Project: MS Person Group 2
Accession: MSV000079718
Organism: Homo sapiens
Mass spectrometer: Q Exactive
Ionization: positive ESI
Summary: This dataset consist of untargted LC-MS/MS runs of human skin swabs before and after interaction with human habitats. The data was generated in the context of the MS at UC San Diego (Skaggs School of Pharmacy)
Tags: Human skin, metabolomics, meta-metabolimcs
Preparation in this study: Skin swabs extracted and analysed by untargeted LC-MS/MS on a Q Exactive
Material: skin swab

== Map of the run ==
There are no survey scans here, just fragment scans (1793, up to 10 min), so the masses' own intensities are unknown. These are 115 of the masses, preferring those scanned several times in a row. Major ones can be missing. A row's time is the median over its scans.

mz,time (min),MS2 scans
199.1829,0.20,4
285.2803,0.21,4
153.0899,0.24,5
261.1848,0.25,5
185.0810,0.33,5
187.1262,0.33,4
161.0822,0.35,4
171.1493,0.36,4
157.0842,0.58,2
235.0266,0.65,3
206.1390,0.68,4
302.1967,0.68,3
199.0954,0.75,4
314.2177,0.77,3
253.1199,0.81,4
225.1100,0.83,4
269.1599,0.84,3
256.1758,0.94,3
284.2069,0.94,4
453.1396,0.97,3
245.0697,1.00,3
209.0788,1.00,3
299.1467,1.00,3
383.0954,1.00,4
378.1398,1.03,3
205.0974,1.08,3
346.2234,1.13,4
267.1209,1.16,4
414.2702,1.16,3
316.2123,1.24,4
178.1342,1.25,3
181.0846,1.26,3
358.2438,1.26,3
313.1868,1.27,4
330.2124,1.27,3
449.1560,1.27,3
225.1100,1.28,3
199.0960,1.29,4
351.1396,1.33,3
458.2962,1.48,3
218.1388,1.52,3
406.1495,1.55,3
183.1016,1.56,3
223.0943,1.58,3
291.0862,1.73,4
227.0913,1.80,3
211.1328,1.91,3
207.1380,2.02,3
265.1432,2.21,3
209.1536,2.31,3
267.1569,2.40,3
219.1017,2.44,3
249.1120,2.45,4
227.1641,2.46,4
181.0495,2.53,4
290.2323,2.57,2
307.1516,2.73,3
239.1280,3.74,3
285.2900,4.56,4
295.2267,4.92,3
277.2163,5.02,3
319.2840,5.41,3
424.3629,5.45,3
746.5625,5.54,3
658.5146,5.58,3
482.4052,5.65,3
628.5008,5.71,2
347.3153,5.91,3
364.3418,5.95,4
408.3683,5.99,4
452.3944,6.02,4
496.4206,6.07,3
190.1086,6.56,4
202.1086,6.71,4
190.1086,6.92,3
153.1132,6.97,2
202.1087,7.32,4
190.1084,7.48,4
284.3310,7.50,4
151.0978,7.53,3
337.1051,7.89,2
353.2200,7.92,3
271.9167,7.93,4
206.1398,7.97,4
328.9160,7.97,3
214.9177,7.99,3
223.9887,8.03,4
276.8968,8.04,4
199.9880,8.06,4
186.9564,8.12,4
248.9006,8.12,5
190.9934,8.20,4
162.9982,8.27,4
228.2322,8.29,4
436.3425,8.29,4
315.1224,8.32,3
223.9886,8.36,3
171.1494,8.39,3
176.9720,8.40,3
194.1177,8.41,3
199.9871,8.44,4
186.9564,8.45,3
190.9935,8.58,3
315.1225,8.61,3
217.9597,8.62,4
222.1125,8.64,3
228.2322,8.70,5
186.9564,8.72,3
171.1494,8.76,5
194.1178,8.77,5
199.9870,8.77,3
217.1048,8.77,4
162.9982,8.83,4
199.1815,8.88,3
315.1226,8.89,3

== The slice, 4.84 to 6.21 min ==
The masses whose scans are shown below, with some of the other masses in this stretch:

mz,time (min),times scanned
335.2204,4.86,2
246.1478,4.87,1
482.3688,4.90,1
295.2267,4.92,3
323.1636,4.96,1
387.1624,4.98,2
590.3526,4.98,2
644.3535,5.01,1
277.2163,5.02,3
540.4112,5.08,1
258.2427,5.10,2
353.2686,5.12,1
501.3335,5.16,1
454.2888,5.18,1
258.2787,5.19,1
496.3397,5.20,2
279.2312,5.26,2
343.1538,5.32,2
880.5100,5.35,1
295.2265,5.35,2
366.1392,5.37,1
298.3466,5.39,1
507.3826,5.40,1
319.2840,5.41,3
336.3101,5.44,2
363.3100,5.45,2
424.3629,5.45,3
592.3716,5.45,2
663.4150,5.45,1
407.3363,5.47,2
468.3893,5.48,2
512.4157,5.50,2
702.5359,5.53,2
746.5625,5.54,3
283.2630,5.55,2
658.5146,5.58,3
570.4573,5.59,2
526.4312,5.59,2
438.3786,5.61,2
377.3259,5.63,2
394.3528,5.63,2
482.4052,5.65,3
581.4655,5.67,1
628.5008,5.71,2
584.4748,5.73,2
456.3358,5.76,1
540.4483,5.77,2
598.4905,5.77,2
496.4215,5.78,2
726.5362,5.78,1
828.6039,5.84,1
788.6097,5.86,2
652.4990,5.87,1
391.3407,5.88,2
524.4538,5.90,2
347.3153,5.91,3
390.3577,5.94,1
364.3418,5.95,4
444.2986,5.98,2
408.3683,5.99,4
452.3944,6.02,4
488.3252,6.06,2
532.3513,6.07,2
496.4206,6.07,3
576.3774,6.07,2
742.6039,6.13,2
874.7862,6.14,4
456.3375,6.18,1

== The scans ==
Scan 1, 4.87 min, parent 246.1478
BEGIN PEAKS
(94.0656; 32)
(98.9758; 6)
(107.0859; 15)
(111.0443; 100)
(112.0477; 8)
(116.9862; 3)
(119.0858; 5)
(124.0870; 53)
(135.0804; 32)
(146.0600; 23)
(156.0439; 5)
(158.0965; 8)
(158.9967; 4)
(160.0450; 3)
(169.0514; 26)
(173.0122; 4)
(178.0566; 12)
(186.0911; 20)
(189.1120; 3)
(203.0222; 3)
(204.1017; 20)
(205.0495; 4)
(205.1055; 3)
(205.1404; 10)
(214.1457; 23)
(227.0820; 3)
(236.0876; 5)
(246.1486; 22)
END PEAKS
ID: Losses from the precursor: C3H6 to 204.1017. Fragments with one fitting formula: 158.0965 C11H12N+, 124.0870 C6H10N3+, 119.0858 C9H11+, 111.0443 C6H7O2+, 107.0859 C8H11+, 94.0656 C6H8N+. Formula: undetermined. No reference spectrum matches.

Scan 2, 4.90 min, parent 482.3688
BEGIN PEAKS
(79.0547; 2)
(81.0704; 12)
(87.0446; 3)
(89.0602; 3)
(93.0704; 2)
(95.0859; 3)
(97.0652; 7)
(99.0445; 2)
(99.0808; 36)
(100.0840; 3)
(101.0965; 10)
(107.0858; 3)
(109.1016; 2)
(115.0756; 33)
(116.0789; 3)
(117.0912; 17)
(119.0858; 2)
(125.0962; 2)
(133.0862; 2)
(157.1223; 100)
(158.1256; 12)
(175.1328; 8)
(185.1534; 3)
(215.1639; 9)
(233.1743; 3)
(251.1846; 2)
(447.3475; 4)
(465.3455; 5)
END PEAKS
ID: C24H52NO8+; most likely C24H48O8 as [M+NH4]+. No structure assigned.
Annotated peaks:
- 465.3455 = C24H49O8+ loss of NH3
- 215.1639 = C12H23O3+
- 175.1328 = C9H19O3+
- 157.1223 = C9H17O2+
- 117.0912 = C6H13O2+
- 115.0756 = C6H11O2+
- 101.0965 = C6H13O+
- 99.0808 = C6H11O+
- 97.0652 = C6H9O+
- 81.0704 = C6H9+

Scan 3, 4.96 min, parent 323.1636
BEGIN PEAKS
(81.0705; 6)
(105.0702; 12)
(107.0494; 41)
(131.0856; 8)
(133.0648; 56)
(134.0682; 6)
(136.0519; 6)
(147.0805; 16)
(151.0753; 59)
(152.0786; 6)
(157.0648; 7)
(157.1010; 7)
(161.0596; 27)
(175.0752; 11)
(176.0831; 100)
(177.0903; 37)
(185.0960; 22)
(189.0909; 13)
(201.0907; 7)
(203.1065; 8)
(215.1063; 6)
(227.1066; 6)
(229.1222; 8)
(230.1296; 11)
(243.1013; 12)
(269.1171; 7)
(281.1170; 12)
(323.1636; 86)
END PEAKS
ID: Precursor ion composition C21H23O3+; no structure assigned.
Annotated peaks:
- 323.1636 = C21H23O3+ (precursor)
- 281.1170 = C18H17O3+ loss of C3H6
- 269.1171 = C17H17O3+ loss of C4H6
- 243.1013 = C15H15O3+ loss of C6H8
- 230.1296 = C15H18O2+•
- 229.1222 = C15H17O2+ loss of C6H6O
- 227.1066 = C15H15O2+ loss of C6H8O
- 215.1063 = C14H15O2+
- 203.1065 = C13H15O2+
- 201.0907 = C13H13O2+
- 189.0909 = C12H13O2+
- 185.0960 = C13H13O+
- 176.0831 = C11H12O2+•
- 175.0752 = C11H11O2+
- 161.0596 = C10H9O2+
- 157.1010 = C12H13+
- 157.0648 = C11H9O+
- 151.0753 = C9H11O2+
- 147.0805 = C10H11O+
- 133.0648 = C9H9O+
- 131.0856 = C10H11+
- 107.0494 = C7H7O+
- 105.0702 = C8H9+
- 81.0705 = C6H9+

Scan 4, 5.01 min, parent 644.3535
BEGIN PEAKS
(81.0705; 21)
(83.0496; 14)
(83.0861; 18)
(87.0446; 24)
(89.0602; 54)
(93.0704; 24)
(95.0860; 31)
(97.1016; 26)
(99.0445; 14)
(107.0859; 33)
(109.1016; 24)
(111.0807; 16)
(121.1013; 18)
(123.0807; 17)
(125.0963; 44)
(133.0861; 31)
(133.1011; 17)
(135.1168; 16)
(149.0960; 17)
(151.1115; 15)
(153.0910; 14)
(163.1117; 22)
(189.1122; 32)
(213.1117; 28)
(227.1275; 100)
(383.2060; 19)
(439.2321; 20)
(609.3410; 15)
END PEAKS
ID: Fragments with one fitting formula: 135.1168 C10H15+, 133.1011 C10H13+, 123.0807 C8H11O+, 121.1013 C9H13+, 111.0807 C7H11O+, 109.1016 C8H13+, 107.0859 C8H11+, 99.0445 C5H7O2+, 97.1016 C7H13+, 95.0860 C7H11+, 93.0704 C7H9+, 89.0602 C4H9O2+, 87.0446 C4H7O2+, 83.0861 C6H11+, 83.0496 C5H7O+, 81.0705 C6H9+. Commonly read as 89.0602 (polyethylene glycol unit), though other structures fit. Formula: undetermined. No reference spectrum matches.

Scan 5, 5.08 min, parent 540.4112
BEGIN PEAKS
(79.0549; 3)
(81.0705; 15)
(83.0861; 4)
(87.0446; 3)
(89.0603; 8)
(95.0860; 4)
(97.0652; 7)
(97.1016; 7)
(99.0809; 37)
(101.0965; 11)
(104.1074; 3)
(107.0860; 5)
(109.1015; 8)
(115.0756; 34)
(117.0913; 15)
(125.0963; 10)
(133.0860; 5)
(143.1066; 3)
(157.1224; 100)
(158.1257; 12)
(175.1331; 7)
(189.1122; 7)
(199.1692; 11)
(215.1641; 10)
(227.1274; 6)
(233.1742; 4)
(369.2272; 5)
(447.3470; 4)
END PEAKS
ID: C27H58NO9+; most likely C27H54O9 as [M+NH4]+. No structure assigned. Likely class: Organooxygen compounds.
Structure candidates for C27H54O9 [M+NH4]+, most likely first:
- C=CCOCC(C)OCC(C)OCC(C)OCC(C)OCC(C)OCC(C)OCC(C)OCC(C)O (in silico) (0.20)
- something else (0.80)
Annotated peaks:
- 227.1274 = C12H19O4+
- 215.1641 = C12H23O3+
- 199.1692 = C12H23O2+
- 189.1122 = C9H17O4+
- 175.1331 = C9H19O3+
- 157.1224 = C9H17O2+
- 133.0860 = C6H13O3+
- 125.0963 = C8H13O+
- 117.0913 = C6H13O2+
- 115.0756 = C6H11O2+
- 109.1015 = C8H13+
- 107.0860 = C8H11+
- 101.0965 = C6H13O+
- 99.0809 = C6H11O+
- 97.1016 = C7H13+
- 97.0652 = C6H9O+
- 89.0603 = C4H9O2+
- 81.0705 = C6H9+

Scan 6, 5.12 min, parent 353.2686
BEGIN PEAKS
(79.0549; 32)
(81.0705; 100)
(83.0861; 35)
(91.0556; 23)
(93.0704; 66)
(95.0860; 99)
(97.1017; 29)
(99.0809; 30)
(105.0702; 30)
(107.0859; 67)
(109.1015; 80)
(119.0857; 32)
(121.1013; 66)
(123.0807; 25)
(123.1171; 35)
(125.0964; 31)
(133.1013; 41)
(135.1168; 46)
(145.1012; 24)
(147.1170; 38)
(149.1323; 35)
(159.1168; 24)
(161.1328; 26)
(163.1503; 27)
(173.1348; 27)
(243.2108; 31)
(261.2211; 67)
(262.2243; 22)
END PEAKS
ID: C21H37O4+; most likely C21H36O4 as [M+H]+. No structure assigned.
Annotated peaks:
- 261.2211 = C18H29O+ loss of C3H8O3
- 243.2108 = C18H27+
- 161.1328 = C12H17+
- 159.1168 = C12H15+
- 149.1323 = C11H17+
- 147.1170 = C11H15+
- 145.1012 = C11H13+
- 135.1168 = C10H15+
- 133.1013 = C10H13+
- 125.0964 = C8H13O+
- 123.1171 = C9H15+
- 123.0807 = C8H11O+
- 121.1013 = C9H13+
- 119.0857 = C9H11+
- 109.1015 = C8H13+
- 107.0859 = C8H11+
- 105.0702 = C8H9+
- 99.0809 = C6H11O+
- 97.1017 = C7H13+
- 95.0860 = C7H11+
- 93.0704 = C7H9+
- 83.0861 = C6H11+
- 81.0705 = C6H9+
- 79.0549 = C6H7+

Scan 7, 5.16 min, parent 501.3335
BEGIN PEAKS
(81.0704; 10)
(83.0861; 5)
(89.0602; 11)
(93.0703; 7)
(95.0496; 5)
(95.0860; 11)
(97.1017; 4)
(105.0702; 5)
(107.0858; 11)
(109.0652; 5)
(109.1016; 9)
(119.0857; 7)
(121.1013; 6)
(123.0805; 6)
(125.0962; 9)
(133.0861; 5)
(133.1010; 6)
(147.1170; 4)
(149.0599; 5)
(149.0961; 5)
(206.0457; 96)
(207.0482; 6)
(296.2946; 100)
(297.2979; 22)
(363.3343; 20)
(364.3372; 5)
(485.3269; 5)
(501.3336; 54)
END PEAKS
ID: Fragments with one fitting formula: 133.1010 C10H13+, 121.1013 C9H13+, 119.0857 C9H11+, 109.1016 C8H13+, 107.0858 C8H11+, 95.0860 C7H11+, 95.0496 C6H7O+, 93.0703 C7H9+, 89.0602 C4H9O2+, 81.0704 C6H9+. Formula: undetermined. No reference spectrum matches.

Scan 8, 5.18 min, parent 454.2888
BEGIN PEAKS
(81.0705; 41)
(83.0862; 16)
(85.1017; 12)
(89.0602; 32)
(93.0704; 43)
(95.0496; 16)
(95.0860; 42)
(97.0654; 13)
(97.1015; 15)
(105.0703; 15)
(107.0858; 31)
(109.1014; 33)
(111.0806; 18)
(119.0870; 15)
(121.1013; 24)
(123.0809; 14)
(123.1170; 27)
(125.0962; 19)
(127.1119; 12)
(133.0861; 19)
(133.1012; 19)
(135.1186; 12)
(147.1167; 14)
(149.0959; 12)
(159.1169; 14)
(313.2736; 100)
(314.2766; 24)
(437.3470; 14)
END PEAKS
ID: Fragments with one fitting formula: 159.1169 C12H15+, 147.1167 C11H15+, 133.1012 C10H13+, 123.1170 C9H15+, 123.0809 C8H11O+, 121.1013 C9H13+, 111.0806 C7H11O+, 109.1014 C8H13+, 107.0858 C8H11+, 105.0703 C8H9+, 97.1015 C7H13+, 97.0654 C6H9O+, 95.0860 C7H11+, 95.0496 C6H7O+, 93.0704 C7H9+, 89.0602 C4H9O2+, 85.1017 C6H13+, 83.0862 C6H11+, 81.0705 C6H9+. Commonly read as 89.0602 (polyethylene glycol unit), though other structures fit. Formula: undetermined. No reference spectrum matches.

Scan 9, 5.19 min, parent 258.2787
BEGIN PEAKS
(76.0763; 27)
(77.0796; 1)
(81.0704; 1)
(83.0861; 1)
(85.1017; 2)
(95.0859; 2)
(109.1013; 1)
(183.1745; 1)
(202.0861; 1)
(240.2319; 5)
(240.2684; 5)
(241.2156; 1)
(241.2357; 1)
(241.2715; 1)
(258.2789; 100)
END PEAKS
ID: C16H36NO+; most likely C16H35NO as [M+H]+. No structure assigned.
Structure candidates for C16H35NO [M+H]+, most likely first:
- CCCCCCCCCCCC(C)NCCCO (in silico) (0.12)
- CCCCCCCCCCCC(C)NCC(C)O (in silico) (0.06)
- something else (0.82)
Annotated peaks:
- 258.2789 = C16H36NO+ (precursor)
- 240.2684 = C16H34N+ loss of H2O
- 109.1013 = C8H13+
- 95.0859 = C7H11+
- 85.1017 = C6H13+
- 76.0763 = C3H10NO+

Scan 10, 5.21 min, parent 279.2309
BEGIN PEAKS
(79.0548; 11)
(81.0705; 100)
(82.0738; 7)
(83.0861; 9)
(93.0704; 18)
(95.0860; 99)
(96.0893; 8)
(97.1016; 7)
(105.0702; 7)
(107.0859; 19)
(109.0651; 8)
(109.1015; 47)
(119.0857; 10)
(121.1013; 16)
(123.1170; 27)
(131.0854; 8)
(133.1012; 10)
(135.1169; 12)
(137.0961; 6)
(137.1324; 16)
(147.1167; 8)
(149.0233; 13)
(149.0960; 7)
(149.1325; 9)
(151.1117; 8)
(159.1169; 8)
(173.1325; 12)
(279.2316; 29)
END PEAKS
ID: Composition C18H31O2+; not identified further. Likely class: Fatty Acyls.
Annotated peaks:
- 279.2316 = C18H31O2+ (precursor)
- 151.1117 = C10H15O+
- 149.1325 = C11H17+
- 149.0960 = C10H13O+
- 147.1167 = C11H15+
- 137.1324 = C10H17+
- 137.0961 = C9H13O+
- 135.1169 = C10H15+
- 133.1012 = C10H13+
- 131.0854 = C10H11+
- 123.1170 = C9H15+
- 121.1013 = C9H13+
- 119.0857 = C9H11+
- 109.1015 = C8H13+
- 109.0651 = C7H9O+
- 107.0859 = C8H11+
- 105.0702 = C8H9+
- 97.1016 = C7H13+
- 95.0860 = C7H11+
- 93.0704 = C7H9+
- 83.0861 = C6H11+
- 81.0705 = C6H9+
- 79.0548 = C6H7+

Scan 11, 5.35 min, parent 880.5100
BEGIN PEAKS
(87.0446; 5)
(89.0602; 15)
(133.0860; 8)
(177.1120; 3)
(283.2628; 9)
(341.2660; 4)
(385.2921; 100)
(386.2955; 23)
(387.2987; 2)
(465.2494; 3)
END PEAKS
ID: Fragments with one fitting formula: 89.0602 C4H9O2+, 87.0446 C4H7O2+. Formula: undetermined. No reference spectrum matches.

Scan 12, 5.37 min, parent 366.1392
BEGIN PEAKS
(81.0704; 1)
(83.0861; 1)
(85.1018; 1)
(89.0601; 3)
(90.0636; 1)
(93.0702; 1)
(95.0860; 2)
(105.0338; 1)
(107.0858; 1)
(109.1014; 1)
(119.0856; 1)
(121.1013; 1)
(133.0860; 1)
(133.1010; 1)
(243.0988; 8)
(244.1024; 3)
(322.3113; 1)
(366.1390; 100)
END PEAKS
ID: Fragments with one fitting formula: 133.1010 C10H13+, 121.1013 C9H13+, 119.0856 C9H11+, 109.1014 C8H13+, 107.0858 C8H11+, 95.0860 C7H11+, 93.0702 C7H9+, 89.0601 C4H9O2+, 85.1018 C6H13+, 83.0861 C6H11+, 81.0704 C6H9+. Commonly read as 89.0601 (polyethylene glycol unit), though other structures fit. Formula: undetermined. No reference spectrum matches.

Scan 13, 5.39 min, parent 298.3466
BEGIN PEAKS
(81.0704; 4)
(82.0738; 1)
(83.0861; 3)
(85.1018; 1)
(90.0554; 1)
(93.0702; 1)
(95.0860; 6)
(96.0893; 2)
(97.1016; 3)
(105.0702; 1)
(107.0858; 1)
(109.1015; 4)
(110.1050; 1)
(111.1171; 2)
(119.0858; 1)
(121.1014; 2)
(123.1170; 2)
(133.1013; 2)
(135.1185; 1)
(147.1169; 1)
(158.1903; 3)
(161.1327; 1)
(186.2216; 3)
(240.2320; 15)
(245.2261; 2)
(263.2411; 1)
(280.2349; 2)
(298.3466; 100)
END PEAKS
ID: Best ion formula, uncertain: C20H44N+.

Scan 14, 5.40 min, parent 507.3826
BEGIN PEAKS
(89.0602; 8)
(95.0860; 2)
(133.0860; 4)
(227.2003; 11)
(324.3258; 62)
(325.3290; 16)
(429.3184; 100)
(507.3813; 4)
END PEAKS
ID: Best ion formula, uncertain: C26H55N2O5S+.

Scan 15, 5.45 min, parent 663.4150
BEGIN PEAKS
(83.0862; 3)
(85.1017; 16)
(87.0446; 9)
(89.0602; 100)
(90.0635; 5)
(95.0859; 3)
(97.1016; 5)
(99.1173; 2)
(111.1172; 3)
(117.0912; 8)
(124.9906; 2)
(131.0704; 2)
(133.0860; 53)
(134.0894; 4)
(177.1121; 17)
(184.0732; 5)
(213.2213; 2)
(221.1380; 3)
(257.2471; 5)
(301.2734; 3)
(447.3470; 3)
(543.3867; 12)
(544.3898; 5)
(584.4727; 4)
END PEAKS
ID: Fragments with one fitting formula: 117.0912 C6H13O2+, 89.0602 C4H9O2+, 87.0446 C4H7O2+, 85.1017 C6H13+. Commonly read as 89.0602 (polyethylene glycol unit), though other structures fit. Formula: undetermined. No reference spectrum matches.

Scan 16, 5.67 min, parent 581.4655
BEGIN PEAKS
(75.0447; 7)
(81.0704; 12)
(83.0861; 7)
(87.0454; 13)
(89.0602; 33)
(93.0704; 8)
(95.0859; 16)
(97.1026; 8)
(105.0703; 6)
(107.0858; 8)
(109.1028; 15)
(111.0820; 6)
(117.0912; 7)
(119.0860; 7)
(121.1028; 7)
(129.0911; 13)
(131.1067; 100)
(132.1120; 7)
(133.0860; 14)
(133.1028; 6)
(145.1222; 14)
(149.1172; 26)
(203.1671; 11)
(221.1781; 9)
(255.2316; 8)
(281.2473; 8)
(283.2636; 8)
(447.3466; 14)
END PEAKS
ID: Fragments with one fitting formula: 149.1172 C7H17O3+, 119.0860 C9H11+, 117.0912 C6H13O2+, 107.0858 C8H11+, 105.0703 C8H9+, 95.0859 C7H11+, 93.0704 C7H9+, 89.0602 C4H9O2+, 83.0861 C6H11+, 81.0704 C6H9+, 75.0447 C3H7O2+. Commonly read as 89.0602 (polyethylene glycol unit), though other structures fit. Formula: undetermined. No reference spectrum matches.

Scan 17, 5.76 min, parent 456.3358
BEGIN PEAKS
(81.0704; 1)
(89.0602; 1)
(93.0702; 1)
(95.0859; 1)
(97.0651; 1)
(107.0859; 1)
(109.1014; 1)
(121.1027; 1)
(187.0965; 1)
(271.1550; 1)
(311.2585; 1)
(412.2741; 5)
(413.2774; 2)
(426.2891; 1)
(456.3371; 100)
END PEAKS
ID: [M]+ of C31H42N3, probably ethyl violet, CCN(CC)c1ccc(C(=C2C=CC(=[N+](CC)CC)C=C2)c2ccc(N(CC)CC)cc2)cc1.
Structure candidates for C31H42N3 [M]+, most likely first:
- ethyl violet, CCN(CC)c1ccc(C(=C2C=CC(=[N+](CC)CC)C=C2)c2ccc(N(CC)CC)cc2)cc1 (0.72)
- something else (0.28)
Annotated peaks:
- 456.3371 = C31H42N3+ (precursor)
- 426.2891 = C29H36N3+ loss of C2H6
- 412.2741 = C28H34N3+ loss of C3H8
- 109.1014 = C8H13+
- 107.0859 = C8H11+
- 95.0859 = C7H11+
- 93.0702 = C7H9+
- 81.0704 = C6H9+

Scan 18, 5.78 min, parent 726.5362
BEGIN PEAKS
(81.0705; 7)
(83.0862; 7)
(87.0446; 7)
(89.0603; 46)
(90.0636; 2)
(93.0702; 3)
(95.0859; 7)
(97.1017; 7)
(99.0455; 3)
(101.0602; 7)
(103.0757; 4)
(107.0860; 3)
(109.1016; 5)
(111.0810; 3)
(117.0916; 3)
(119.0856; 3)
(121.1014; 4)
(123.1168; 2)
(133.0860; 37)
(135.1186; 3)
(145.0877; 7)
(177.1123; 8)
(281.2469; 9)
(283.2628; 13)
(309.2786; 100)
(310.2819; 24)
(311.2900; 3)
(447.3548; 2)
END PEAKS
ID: Best ion formula, uncertain: C37H76NO12+.
Annotated peaks:
- 309.2786 = C20H37O2+
- 283.2628 = C18H35O2+
- 281.2469 = C18H33O2+
- 177.1123 = C8H17O4+
- 133.0860 = C6H13O3+
- 121.1014 = C9H13+
- 109.1016 = C8H13+
- 103.0757 = C5H11O2+
- 101.0602 = C5H9O2+
- 97.1017 = C7H13+
- 95.0859 = C7H11+
- 89.0603 = C4H9O2+
- 87.0446 = C4H7O2+
- 83.0862 = C6H11+
- 81.0705 = C6H9+

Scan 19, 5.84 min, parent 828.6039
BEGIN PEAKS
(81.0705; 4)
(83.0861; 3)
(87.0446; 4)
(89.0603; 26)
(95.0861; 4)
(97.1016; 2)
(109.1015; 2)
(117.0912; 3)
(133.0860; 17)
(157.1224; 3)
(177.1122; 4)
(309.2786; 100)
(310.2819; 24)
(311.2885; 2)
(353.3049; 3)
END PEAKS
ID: Tentatively CCCCCCCCC=CCCCCCCCC(=O)OCCOCCOCCOCCOCCOCCOCCOCCOCCOCCOCCOCCO or a related isomer (C42H82O14, [M+NH4]+).
Annotated peaks:
- 309.2786 = C20H37O2+
- 177.1122 = C8H17O4+
- 133.0860 = C6H13O3+
- 95.0861 = C7H11+
- 89.0603 = C4H9O2+
- 87.0446 = C4H7O2+

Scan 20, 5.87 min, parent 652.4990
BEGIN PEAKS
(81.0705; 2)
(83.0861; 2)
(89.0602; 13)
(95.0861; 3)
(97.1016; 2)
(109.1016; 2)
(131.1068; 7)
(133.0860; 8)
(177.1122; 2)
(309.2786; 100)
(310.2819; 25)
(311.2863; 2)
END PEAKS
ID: Tentatively CCCCCCCCC=CCCCCCCCC(=O)OCCOCCOCCOCCOCCOCCOCCOCCO or a related isomer (C34H66O10, [M+NH4]+). Likely class: Fatty Acyls.
Annotated peaks:
- 309.2786 = C20H37O2+
- 131.1068 = C7H15O2+

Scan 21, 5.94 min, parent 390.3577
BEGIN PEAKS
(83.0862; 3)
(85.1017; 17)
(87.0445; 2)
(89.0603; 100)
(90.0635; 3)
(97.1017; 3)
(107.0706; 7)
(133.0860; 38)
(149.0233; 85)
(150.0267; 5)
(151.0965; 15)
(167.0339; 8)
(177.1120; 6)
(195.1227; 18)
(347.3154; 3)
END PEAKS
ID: Best ion formula, uncertain: C22H48NO4+.
Annotated peaks:
- 151.0965 = C6H15O4+
- 107.0706 = C4H11O3+
- 85.1017 = C6H13+

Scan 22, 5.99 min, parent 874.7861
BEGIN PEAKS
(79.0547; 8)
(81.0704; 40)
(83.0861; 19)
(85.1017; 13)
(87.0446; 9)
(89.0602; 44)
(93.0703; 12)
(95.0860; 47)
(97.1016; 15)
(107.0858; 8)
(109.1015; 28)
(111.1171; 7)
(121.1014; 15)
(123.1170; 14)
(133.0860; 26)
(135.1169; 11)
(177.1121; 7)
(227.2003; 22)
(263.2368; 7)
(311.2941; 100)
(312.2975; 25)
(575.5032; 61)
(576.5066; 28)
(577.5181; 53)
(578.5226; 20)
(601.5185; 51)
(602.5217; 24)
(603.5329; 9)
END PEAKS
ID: Lipid: TG 52:3 (C55H100O6, [M+NH4]+). Sum composition; the individual chains are not resolved.
Annotated peaks:
- 603.5329 = C39H71O4+
- 601.5185 = C39H69O4+
- 577.5181 = C37H69O4+
- 575.5032 = C37H67O4+
- 311.2941 = C20H39O2+
- 263.2368 = C18H31O+
- 227.2003 = C14H27O2+
- 135.1169 = C10H15+
- 123.1170 = C9H15+
- 121.1014 = C9H13+
- 111.1171 = C8H15+
- 109.1015 = C8H13+
- 107.0858 = C8H11+
- 97.1016 = C7H13+
- 95.0860 = C7H11+
- 93.0703 = C7H9+
- 87.0446 = C4H7O2+
- 85.1017 = C6H13+
- 83.0861 = C6H11+
- 81.0704 = C6H9+
- 79.0547 = C6H7+

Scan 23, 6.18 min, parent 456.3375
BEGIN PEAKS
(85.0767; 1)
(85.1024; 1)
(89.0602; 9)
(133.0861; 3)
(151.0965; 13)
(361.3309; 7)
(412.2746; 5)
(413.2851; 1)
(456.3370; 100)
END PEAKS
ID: Fragments with one fitting formula: 89.0602 C4H9O2+, 85.0767 C4H9N2+. Commonly read as 89.0602 (polyethylene glycol unit), though other structures fit. Formula: undetermined. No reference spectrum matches.

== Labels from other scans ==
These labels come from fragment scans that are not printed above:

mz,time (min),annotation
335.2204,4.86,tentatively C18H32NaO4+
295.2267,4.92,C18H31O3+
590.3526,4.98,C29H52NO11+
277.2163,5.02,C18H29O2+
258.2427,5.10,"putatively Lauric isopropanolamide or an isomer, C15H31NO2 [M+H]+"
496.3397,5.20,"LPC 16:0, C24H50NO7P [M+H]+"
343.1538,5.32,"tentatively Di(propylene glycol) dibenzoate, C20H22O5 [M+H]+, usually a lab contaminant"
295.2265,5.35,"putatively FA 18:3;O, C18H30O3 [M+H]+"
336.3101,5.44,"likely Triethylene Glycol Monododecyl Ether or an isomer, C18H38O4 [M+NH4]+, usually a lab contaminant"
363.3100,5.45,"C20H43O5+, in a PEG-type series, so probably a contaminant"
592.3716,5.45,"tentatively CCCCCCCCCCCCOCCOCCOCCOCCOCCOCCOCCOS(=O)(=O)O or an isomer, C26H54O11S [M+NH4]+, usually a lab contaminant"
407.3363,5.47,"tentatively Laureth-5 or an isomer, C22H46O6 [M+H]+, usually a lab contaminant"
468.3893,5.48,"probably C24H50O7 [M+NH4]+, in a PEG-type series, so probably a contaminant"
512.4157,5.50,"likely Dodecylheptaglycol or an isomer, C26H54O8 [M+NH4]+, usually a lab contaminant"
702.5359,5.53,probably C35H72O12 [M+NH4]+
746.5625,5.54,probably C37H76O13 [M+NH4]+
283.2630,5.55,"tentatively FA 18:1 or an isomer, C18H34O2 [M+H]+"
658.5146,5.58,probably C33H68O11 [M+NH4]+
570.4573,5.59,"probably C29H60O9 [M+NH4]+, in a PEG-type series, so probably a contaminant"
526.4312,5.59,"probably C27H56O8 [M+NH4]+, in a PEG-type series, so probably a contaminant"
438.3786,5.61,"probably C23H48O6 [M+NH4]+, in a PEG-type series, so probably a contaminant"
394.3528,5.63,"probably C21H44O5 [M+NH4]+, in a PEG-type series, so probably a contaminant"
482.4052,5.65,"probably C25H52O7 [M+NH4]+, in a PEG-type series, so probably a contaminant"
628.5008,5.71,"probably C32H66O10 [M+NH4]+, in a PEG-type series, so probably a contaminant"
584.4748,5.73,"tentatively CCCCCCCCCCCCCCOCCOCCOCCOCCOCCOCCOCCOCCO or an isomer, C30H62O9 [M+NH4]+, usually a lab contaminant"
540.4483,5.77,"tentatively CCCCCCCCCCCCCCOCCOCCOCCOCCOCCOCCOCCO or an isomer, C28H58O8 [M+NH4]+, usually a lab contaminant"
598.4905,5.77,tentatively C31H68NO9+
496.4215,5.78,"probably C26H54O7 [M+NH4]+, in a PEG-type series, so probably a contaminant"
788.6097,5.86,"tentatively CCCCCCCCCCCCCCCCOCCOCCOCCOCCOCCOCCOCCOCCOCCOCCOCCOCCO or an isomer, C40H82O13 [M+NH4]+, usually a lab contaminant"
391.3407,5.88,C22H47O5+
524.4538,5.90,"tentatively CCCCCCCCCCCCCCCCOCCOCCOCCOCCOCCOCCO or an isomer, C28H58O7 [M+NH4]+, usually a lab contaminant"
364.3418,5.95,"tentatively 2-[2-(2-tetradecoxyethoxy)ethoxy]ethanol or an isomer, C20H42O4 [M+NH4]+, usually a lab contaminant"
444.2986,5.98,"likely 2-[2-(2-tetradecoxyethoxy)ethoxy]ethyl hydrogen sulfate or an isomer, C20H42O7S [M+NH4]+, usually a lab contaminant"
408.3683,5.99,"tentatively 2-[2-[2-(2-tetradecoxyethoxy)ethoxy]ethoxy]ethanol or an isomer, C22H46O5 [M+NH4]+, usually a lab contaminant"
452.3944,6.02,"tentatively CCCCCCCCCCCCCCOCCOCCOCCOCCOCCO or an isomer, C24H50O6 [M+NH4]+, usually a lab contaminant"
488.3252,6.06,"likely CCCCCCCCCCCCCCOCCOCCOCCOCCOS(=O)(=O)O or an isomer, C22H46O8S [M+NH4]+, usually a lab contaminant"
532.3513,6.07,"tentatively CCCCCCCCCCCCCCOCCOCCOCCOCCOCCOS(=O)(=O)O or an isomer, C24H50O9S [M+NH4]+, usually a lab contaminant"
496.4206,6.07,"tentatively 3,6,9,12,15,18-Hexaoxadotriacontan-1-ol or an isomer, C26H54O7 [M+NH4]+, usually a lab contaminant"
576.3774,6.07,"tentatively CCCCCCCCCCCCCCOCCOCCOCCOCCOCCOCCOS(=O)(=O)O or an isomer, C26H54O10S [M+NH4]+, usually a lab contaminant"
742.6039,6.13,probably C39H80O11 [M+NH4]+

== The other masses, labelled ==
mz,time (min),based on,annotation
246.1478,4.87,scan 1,unassigned
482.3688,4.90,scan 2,probably C24H48O8 [M+NH4]+
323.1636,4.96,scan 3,C21H23O3+
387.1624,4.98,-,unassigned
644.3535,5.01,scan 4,unassigned
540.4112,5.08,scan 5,probably C27H54O9 [M+NH4]+
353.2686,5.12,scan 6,probably C21H36O4 [M+H]+
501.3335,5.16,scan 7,unassigned
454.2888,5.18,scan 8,unassigned
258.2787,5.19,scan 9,probably C16H35NO [M+H]+
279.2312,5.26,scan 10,C18H31O2+
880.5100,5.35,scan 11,unassigned
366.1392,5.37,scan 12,unassigned
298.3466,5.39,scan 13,tentatively C20H44N+
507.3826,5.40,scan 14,tentatively C26H55N2O5S+
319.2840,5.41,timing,"probably [M+H]+ of the molecule that gives 336.3101 (likely Triethylene Glycol Monododecyl Ether or an isomer), usually a lab contaminant"
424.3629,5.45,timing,"probably [M+NH4]+ of the molecule that gives 407.3363 (tentatively Laureth-5 or an isomer), usually a lab contaminant"
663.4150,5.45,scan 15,unassigned
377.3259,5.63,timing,"probably [M+H]+ of the molecule that gives 394.3528 (C21H44O5), in a PEG-type series, so probably a contaminant"
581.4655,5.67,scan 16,unassigned
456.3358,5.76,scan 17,"likely ethyl violet, C31H42N3 [M]+, usually a lab contaminant"
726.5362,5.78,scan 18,tentatively C37H76NO12+
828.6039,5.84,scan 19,"tentatively CCCCCCCCC=CCCCCCCCC(=O)OCCOCCOCCOCCOCCOCCOCCOCCOCCOCCOCCOCCO or an isomer, C42H82O14 [M+NH4]+, usually a lab contaminant"
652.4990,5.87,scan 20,"tentatively CCCCCCCCC=CCCCCCCCC(=O)OCCOCCOCCOCCOCCOCCOCCOCCO or an isomer, C34H66O10 [M+NH4]+, usually a lab contaminant"
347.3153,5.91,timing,"probably [M+H]+ of the molecule that gives 364.3418 (tentatively 2-[2-(2-tetradecoxyethoxy)ethoxy]ethanol or an isomer), usually a lab contaminant"
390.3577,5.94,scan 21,tentatively C22H48NO4+
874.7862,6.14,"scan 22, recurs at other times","TG 52:3, C55H100O6 [M+NH4]+ (perhaps background, or a peak's tail)"
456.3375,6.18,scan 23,unassigned

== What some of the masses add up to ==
- At 5.44 min, 2 masses probably come from one molecule, likely Triethylene Glycol Monododecyl Ether or an isomer (C18H38O4), usually a lab contaminant: 336.3101 [M+NH4]+ and 319.2840 [M+H]+.
- At 5.47 min, 2 masses probably come from one molecule, tentatively Laureth-5 or an isomer (C22H46O6), usually a lab contaminant: 407.3363 [M+H]+ and 424.3629 [M+NH4]+.
- At 5.63 min, 2 masses probably come from one molecule, C21H44O5, in a PEG-type series, so probably a contaminant: 394.3528 [M+NH4]+ and 377.3259 [M+H]+.
- At 5.95 min, 2 masses probably come from one molecule, tentatively 2-[2-(2-tetradecoxyethoxy)ethoxy]ethanol or an isomer (C20H42O4), usually a lab contaminant: 364.3418 [M+NH4]+ and 347.3153 [M+H]+.